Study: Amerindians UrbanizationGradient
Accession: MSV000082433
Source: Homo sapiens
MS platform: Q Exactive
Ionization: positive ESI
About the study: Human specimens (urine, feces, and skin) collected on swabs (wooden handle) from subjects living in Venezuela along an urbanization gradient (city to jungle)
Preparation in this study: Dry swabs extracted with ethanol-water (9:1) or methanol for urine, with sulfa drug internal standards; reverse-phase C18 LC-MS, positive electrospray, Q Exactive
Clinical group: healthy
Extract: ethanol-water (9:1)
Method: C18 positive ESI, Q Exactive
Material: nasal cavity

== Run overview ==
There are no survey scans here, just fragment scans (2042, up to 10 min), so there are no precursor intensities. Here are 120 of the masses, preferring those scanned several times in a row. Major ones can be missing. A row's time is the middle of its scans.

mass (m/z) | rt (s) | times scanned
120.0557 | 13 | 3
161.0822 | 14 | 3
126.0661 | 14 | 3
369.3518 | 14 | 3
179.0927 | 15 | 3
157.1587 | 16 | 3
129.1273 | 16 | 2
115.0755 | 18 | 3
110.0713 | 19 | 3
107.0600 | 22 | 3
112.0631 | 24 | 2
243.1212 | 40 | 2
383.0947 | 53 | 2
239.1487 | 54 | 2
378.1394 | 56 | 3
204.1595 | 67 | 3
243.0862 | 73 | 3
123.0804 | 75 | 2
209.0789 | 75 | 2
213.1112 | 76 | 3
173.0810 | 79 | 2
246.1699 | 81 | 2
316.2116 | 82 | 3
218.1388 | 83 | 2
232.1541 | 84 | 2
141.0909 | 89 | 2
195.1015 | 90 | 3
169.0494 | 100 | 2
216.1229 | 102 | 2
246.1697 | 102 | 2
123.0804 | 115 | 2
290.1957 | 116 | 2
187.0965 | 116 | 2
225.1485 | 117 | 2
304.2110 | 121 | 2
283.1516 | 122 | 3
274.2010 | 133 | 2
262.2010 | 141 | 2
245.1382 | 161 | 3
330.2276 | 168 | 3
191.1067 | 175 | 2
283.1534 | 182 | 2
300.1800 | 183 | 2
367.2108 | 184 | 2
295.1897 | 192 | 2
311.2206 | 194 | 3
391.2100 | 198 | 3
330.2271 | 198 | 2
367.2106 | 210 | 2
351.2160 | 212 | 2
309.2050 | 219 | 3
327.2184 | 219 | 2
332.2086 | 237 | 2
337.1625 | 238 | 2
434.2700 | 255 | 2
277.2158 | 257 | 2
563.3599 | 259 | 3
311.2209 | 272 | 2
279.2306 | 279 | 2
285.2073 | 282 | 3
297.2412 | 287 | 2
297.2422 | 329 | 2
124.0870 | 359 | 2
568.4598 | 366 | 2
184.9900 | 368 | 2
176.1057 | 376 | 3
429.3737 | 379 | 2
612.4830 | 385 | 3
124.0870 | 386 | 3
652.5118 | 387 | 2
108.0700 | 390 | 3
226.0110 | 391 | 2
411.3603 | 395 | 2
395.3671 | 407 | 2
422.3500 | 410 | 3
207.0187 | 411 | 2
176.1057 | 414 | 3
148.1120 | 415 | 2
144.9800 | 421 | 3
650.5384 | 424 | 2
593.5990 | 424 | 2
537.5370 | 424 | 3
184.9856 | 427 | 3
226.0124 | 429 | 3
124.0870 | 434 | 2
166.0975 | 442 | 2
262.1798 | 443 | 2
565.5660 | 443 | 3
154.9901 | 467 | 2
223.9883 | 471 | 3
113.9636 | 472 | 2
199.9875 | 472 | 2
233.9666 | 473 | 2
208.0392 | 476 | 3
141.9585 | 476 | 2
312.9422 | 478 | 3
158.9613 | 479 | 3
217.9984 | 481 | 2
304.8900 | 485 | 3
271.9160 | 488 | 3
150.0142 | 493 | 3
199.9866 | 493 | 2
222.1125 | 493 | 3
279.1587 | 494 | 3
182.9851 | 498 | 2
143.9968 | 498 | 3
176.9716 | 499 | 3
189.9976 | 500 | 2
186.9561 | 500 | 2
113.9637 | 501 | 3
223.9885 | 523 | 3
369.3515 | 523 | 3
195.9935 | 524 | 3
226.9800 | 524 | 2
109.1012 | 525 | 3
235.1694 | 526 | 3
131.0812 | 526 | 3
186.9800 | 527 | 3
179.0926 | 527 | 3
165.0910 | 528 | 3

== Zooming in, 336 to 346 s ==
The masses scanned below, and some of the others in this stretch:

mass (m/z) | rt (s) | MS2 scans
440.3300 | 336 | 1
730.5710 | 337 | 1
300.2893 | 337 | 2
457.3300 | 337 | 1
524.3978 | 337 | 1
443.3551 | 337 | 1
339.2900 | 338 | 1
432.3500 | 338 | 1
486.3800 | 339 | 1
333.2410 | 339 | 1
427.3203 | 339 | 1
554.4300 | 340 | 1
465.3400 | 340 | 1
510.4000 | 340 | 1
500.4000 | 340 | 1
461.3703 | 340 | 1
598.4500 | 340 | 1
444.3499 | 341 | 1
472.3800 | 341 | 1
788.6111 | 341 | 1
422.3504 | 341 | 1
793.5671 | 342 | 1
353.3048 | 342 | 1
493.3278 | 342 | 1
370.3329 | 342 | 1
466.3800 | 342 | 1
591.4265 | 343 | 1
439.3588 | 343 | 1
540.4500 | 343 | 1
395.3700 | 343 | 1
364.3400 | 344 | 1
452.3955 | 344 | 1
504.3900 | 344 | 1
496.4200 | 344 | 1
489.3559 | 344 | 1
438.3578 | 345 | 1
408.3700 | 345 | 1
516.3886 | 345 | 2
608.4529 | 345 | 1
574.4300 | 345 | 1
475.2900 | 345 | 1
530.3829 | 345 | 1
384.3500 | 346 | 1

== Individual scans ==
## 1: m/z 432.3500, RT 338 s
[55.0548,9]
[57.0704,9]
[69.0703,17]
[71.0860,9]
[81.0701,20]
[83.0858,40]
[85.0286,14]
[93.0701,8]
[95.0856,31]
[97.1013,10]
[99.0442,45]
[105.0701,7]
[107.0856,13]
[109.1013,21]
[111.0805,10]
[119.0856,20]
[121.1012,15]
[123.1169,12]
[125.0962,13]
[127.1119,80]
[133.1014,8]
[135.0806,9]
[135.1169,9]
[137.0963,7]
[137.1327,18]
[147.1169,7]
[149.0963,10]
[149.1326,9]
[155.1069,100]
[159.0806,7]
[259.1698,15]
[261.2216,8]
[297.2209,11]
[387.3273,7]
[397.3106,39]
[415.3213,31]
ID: Small ions: 119.0856 C9H11+, 109.1013 C8H13+, 95.0856 C7H11+, 83.0858 C6H11+, 81.0701 C6H9+. Tentative formulas, best first: C24H50NO3S+ 0.55.

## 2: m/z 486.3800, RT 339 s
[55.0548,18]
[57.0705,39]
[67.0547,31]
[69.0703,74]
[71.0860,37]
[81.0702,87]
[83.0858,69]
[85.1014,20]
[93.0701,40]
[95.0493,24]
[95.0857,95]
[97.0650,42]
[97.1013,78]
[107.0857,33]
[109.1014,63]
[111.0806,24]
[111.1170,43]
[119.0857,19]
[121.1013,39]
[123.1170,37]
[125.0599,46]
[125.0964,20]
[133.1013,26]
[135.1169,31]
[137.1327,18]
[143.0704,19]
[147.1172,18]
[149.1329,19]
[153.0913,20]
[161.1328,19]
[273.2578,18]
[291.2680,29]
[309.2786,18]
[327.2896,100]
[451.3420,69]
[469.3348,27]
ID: Mass differences fit H2O + NH3 to 451.3420. Tentative composition C27H52NO6+.

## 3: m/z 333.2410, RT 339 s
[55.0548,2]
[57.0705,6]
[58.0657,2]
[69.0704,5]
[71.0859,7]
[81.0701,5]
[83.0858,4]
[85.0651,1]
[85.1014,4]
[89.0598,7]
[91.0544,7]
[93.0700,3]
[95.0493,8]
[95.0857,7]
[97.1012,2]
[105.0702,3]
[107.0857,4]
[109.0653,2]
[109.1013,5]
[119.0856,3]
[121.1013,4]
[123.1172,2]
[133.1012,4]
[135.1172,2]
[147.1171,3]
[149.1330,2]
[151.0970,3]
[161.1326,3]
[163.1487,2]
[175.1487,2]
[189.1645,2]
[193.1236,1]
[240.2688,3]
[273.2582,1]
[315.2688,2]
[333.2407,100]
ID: Tentative composition C19H34NaO3+. This ion alone may not settle the call.

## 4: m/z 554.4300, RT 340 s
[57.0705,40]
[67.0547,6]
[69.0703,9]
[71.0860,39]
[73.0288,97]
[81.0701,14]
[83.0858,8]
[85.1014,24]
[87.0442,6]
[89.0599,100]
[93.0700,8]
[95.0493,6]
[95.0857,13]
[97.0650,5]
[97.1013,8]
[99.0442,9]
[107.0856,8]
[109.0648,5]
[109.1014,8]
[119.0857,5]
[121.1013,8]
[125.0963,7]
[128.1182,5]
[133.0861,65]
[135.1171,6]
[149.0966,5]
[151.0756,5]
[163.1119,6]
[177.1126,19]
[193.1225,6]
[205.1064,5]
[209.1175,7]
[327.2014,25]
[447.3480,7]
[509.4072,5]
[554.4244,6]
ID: Tentative composition C28H60NO9+. A better scan would help confirm this.
Ranked candidates for C28H56O9 [M+NH4]+:
- CCCCCCCCCCCCCC(=O)OCCOCCOCCOCCOCCOCCOCCO, p=0.16
- other, p=0.84

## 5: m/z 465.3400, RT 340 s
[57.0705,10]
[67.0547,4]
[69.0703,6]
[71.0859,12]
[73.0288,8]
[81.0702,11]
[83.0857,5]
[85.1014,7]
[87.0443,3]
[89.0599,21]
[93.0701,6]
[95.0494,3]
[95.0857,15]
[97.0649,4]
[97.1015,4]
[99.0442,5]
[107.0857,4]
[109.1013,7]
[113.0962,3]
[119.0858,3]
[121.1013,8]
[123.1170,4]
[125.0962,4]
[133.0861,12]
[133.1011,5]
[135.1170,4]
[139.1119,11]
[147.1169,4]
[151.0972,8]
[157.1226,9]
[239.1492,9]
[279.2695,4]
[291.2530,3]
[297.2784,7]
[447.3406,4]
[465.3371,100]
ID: Small ions: 95.0857 C7H11+, 89.0599 C4H9O2+, 81.0702 C6H9+, 71.0859 C5H11+, 57.0705 C4H9+. Commonly read as 89.0599 (polyethylene glycol unit), though other structures fit. Tentative formulas, best first: C24H49O8+ 0.31.

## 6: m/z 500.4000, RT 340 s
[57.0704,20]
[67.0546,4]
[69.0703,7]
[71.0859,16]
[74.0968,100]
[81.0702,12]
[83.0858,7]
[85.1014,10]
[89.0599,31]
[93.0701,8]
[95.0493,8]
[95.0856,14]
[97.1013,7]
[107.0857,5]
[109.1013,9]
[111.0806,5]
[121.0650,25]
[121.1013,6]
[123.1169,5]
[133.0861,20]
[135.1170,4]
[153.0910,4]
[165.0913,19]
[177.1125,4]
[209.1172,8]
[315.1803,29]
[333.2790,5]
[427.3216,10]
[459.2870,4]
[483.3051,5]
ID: Small ions: 95.0856 C7H11+, 89.0599 C4H9O2+, 74.0968 C4H12N+, 71.0859 C5H11+, 57.0704 C4H9+. Commonly read as 89.0599 (polyethylene glycol unit), though other structures fit.

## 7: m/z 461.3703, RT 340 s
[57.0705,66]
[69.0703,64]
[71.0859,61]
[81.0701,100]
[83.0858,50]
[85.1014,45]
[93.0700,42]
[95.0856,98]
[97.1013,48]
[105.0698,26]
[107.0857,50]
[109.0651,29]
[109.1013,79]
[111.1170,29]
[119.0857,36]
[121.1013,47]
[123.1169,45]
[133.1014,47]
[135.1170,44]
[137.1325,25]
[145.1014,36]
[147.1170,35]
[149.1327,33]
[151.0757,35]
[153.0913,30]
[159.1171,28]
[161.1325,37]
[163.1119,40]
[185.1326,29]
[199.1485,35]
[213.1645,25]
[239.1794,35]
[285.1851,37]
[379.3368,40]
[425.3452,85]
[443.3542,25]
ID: Small ions: 109.1013 C8H13+, 95.0856 C7H11+, 81.0701 C6H9+, 69.0703 C5H9+, 57.0705 C4H9+.

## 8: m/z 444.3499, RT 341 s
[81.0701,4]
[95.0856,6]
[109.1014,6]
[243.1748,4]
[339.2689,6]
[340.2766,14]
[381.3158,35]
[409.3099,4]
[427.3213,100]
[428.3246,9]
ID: Tentative formulas, best first: C28H46NO3+ 0.60. If C28H46NO3+: peaks explained: 427.3213 C28H43O3+, 381.3158 C27H41O+.

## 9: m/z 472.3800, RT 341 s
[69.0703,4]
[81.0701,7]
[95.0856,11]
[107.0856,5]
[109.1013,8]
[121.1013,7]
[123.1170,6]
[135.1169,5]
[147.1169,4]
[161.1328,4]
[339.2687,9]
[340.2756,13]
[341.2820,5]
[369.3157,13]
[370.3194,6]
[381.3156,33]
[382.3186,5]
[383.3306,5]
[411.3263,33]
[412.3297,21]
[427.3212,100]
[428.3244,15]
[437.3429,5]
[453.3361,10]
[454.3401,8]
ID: Mass differences fit C2H7N to 427.3212, C3H9NO2 to 381.3156. Tentative composition C30H50NO3+.

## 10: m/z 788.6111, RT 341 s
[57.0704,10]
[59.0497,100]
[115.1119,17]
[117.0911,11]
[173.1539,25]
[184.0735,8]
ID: Assigned product ions: 173.1539 C10H21O2+, 117.0911 C6H13O2+, 115.1119 C7H15O+, 59.0497 C3H7O+, 57.0704 C4H9+. C40H86NO13+; most likely C40H82O13 as [M+NH4]+. No structure assigned. Class: Organooxygen compounds.
Ranked candidates for C40H82O13 [M+NH4]+:
- CCCCOCC(C)OCC(C)OCC(C)OCC(C)OCC(C)OCC(C)OCC(C)OCC(C)OCC(C)OCC(C)OCC(C)OCC(C)O, p=0.40
- CCCCOC(C)COC(C)COC(C)COC(C)COC(C)COC(C)COC(C)COC(C)COC(C)COC(C)COC(C)COC(C)CO, p=0.26
- other, p=0.34

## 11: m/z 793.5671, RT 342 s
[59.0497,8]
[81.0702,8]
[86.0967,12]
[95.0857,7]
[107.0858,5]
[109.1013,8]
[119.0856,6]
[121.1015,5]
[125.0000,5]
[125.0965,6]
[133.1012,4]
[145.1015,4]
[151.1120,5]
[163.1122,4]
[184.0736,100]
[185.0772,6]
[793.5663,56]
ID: Elutes with scan 10, and together they fit one molecule, C40H82O13, as [M+NH4]+ there and [M+Na]+ here. Going by this scan only: Small ions: 109.1013 C8H13+, 95.0857 C7H11+, 86.0967 C5H12N+, 81.0702 C6H9+, 59.0497 C3H7O+.

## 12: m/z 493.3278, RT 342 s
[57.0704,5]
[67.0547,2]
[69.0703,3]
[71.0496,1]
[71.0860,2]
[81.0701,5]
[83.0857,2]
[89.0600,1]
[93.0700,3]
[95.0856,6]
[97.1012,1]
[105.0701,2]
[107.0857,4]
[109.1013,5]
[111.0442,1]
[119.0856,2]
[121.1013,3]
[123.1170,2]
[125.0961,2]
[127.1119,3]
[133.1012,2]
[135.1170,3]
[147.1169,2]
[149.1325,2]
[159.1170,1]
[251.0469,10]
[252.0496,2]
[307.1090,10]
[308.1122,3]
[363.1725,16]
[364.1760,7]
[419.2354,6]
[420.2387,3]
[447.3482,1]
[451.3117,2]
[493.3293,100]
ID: Assigned ions: 95.0856 C7H11+, 81.0701 C6H9+. Tentative composition C30H46NaO4+.

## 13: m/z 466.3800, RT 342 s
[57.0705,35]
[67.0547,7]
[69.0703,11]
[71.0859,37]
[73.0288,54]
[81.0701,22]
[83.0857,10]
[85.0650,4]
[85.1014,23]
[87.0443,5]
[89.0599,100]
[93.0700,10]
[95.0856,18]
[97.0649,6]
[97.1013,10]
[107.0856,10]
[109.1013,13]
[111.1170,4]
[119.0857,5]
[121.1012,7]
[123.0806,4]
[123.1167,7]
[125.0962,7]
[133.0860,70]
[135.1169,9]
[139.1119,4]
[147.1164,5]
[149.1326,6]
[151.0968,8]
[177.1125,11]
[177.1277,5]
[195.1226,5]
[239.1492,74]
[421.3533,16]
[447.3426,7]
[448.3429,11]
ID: Small ions: 89.0599 C4H9O2+, 85.1014 C6H13+, 73.0288 C3H5O2+, 71.0859 C5H11+, 57.0705 C4H9+. Commonly read as 89.0599 (polyethylene glycol unit), though other structures fit.

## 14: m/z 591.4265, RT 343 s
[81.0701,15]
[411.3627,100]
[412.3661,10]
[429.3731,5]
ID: Mass differences fit C6H12O6 to 411.3627. [M+H]+ of C35H58O7; a weak lead is CCC(CCC(C)C1CCC2C3C(=O)C=C4CC(OC5OC(CO)C(O)C(O)C5O)CCC4(C)C3CCC12C)C(C)C or something close to it. Class: Steroids and steroid derivatives.

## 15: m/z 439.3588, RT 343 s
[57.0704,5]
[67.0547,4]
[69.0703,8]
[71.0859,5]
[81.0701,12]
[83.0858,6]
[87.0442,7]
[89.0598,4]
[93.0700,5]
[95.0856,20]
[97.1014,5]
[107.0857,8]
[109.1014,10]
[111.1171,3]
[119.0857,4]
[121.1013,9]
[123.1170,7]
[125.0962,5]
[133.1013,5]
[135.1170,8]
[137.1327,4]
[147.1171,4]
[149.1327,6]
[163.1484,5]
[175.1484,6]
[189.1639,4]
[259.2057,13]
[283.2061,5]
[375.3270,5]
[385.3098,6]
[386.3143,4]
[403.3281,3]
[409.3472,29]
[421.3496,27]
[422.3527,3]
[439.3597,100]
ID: Mass differences fit H2O to 421.3496, CH2O to 409.3472. Tentative composition C30H47O2+. A better scan would help confirm this.

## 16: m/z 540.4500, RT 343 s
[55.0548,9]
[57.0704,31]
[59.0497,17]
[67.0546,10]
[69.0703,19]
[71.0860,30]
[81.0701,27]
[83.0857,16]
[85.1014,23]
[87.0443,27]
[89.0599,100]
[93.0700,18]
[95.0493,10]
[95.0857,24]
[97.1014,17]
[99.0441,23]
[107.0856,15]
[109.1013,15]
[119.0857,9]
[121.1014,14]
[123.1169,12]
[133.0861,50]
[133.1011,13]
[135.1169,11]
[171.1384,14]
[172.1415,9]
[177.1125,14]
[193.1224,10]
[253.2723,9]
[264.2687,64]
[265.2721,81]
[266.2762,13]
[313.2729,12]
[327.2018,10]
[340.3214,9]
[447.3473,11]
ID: Tentative composition C28H62NO8+. Class: Organooxygen compounds. A better scan would help confirm this.

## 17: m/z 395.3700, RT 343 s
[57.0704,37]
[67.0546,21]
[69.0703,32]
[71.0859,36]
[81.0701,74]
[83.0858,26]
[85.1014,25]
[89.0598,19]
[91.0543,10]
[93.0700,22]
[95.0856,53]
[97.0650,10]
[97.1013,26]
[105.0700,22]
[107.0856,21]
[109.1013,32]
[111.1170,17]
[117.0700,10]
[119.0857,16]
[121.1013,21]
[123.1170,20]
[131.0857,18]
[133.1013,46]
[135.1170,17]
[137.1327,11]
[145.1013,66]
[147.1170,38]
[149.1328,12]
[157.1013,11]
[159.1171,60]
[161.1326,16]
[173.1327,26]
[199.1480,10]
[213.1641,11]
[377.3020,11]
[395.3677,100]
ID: Peaks explained: 159.1171 C12H15+, 147.1170 C11H15+, 145.1013 C11H13+, 95.0856 C7H11+, 81.0701 C6H9+, 57.0704 C4H9+. C29H47+; most likely C29H50O2 as [M+H-2H2O]+. No structure assigned. Class: Steroids and steroid derivatives.

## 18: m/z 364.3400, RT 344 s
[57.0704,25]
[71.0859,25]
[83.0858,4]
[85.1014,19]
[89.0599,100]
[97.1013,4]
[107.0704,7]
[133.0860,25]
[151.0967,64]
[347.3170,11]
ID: Assigned ions: 151.0967 C6H15O4+, 71.0859 C5H11+, 57.0704 C4H9+. [M+NH4]+ of C20H42O4; a weak lead is 2-[2-(2-tetradecoxyethoxy)ethoxy]ethanol, CCCCCCCCCCCCCCOCCOCCOCCO or something close to it. Class: Organooxygen compounds.

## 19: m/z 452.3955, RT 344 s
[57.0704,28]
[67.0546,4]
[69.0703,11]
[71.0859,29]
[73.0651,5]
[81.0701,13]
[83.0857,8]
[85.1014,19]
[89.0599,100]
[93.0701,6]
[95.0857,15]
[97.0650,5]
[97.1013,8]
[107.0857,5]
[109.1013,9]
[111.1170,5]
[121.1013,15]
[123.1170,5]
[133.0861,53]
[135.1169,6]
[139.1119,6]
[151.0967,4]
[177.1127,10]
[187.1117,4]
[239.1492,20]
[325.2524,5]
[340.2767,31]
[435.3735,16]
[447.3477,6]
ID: Assigned product ions: 239.1492 C10H23O6+, 71.0859 C5H11+, 57.0704 C4H9+. Tentative composition C24H54NO6+.
Ranked candidates for C24H50O6 [M+NH4]+:
- CCCCCCCCCCCCCCOCCOCCOCCOCCOCCO, p=0.43
- other, p=0.57

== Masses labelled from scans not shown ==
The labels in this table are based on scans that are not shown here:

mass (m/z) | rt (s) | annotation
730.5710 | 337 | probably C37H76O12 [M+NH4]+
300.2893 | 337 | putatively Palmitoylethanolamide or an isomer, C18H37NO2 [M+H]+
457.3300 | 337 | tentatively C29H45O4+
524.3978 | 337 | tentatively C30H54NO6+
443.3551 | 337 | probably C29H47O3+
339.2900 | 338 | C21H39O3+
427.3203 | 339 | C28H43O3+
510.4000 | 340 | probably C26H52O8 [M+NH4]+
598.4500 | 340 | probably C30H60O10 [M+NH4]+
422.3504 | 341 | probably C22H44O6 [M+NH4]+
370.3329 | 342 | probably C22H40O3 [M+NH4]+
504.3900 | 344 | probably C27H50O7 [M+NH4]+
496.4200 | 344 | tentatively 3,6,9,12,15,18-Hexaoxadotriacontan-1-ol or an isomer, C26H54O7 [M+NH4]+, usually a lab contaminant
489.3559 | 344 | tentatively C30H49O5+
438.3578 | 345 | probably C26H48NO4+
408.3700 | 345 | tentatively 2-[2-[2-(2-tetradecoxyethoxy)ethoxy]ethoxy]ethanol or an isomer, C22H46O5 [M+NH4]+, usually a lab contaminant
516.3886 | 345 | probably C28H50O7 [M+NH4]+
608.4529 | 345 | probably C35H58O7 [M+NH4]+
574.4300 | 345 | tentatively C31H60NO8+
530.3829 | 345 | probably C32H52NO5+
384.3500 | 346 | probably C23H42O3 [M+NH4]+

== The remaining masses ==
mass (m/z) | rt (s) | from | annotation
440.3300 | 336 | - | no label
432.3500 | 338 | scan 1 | no label
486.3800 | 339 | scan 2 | tentatively C27H52NO6+
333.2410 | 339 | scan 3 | tentatively C19H34NaO3+
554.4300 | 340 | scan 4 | tentatively C28H60NO9+
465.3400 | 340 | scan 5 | no label
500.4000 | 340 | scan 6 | no label
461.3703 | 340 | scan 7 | no label
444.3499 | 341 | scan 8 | no label
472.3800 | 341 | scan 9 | tentatively C30H50NO3+
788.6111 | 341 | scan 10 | probably C40H82O13 [M+NH4]+
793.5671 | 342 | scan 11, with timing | probably [M+Na]+ of the molecule that gives 788.6111 (C40H82O13)
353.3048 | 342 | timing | probably [M+H]+ of the molecule that gives 370.3329 (C22H40O3)
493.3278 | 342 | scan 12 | tentatively C30H46NaO4+
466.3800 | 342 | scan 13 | no label
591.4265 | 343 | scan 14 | tentatively CCC(CCC(C)C1CCC2C3C(=O)C=C4CC(OC5OC(CO)C(O)C(O)C5O)CCC4(C)C3CCC12C)C(C)C or an isomer, C35H58O7 [M+H]+
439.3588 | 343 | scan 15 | tentatively C30H47O2+
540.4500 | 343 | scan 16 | tentatively C28H62NO8+
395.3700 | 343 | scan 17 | probably C29H50O2 [M+H-2H2O]+
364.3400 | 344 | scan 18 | tentatively 2-[2-(2-tetradecoxyethoxy)ethoxy]ethanol or an isomer, C20H42O4 [M+NH4]+, usually a lab contaminant
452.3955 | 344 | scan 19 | tentatively C24H54NO6+
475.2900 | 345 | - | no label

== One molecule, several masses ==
- At 341 s, 2 masses probably come from one molecule, C40H82O13: 788.6111 [M+NH4]+ and 793.5671 [M+Na]+.
- At 342 s, 2 masses probably come from one molecule, C22H40O3: 370.3329 [M+NH4]+ and 353.3048 [M+H]+.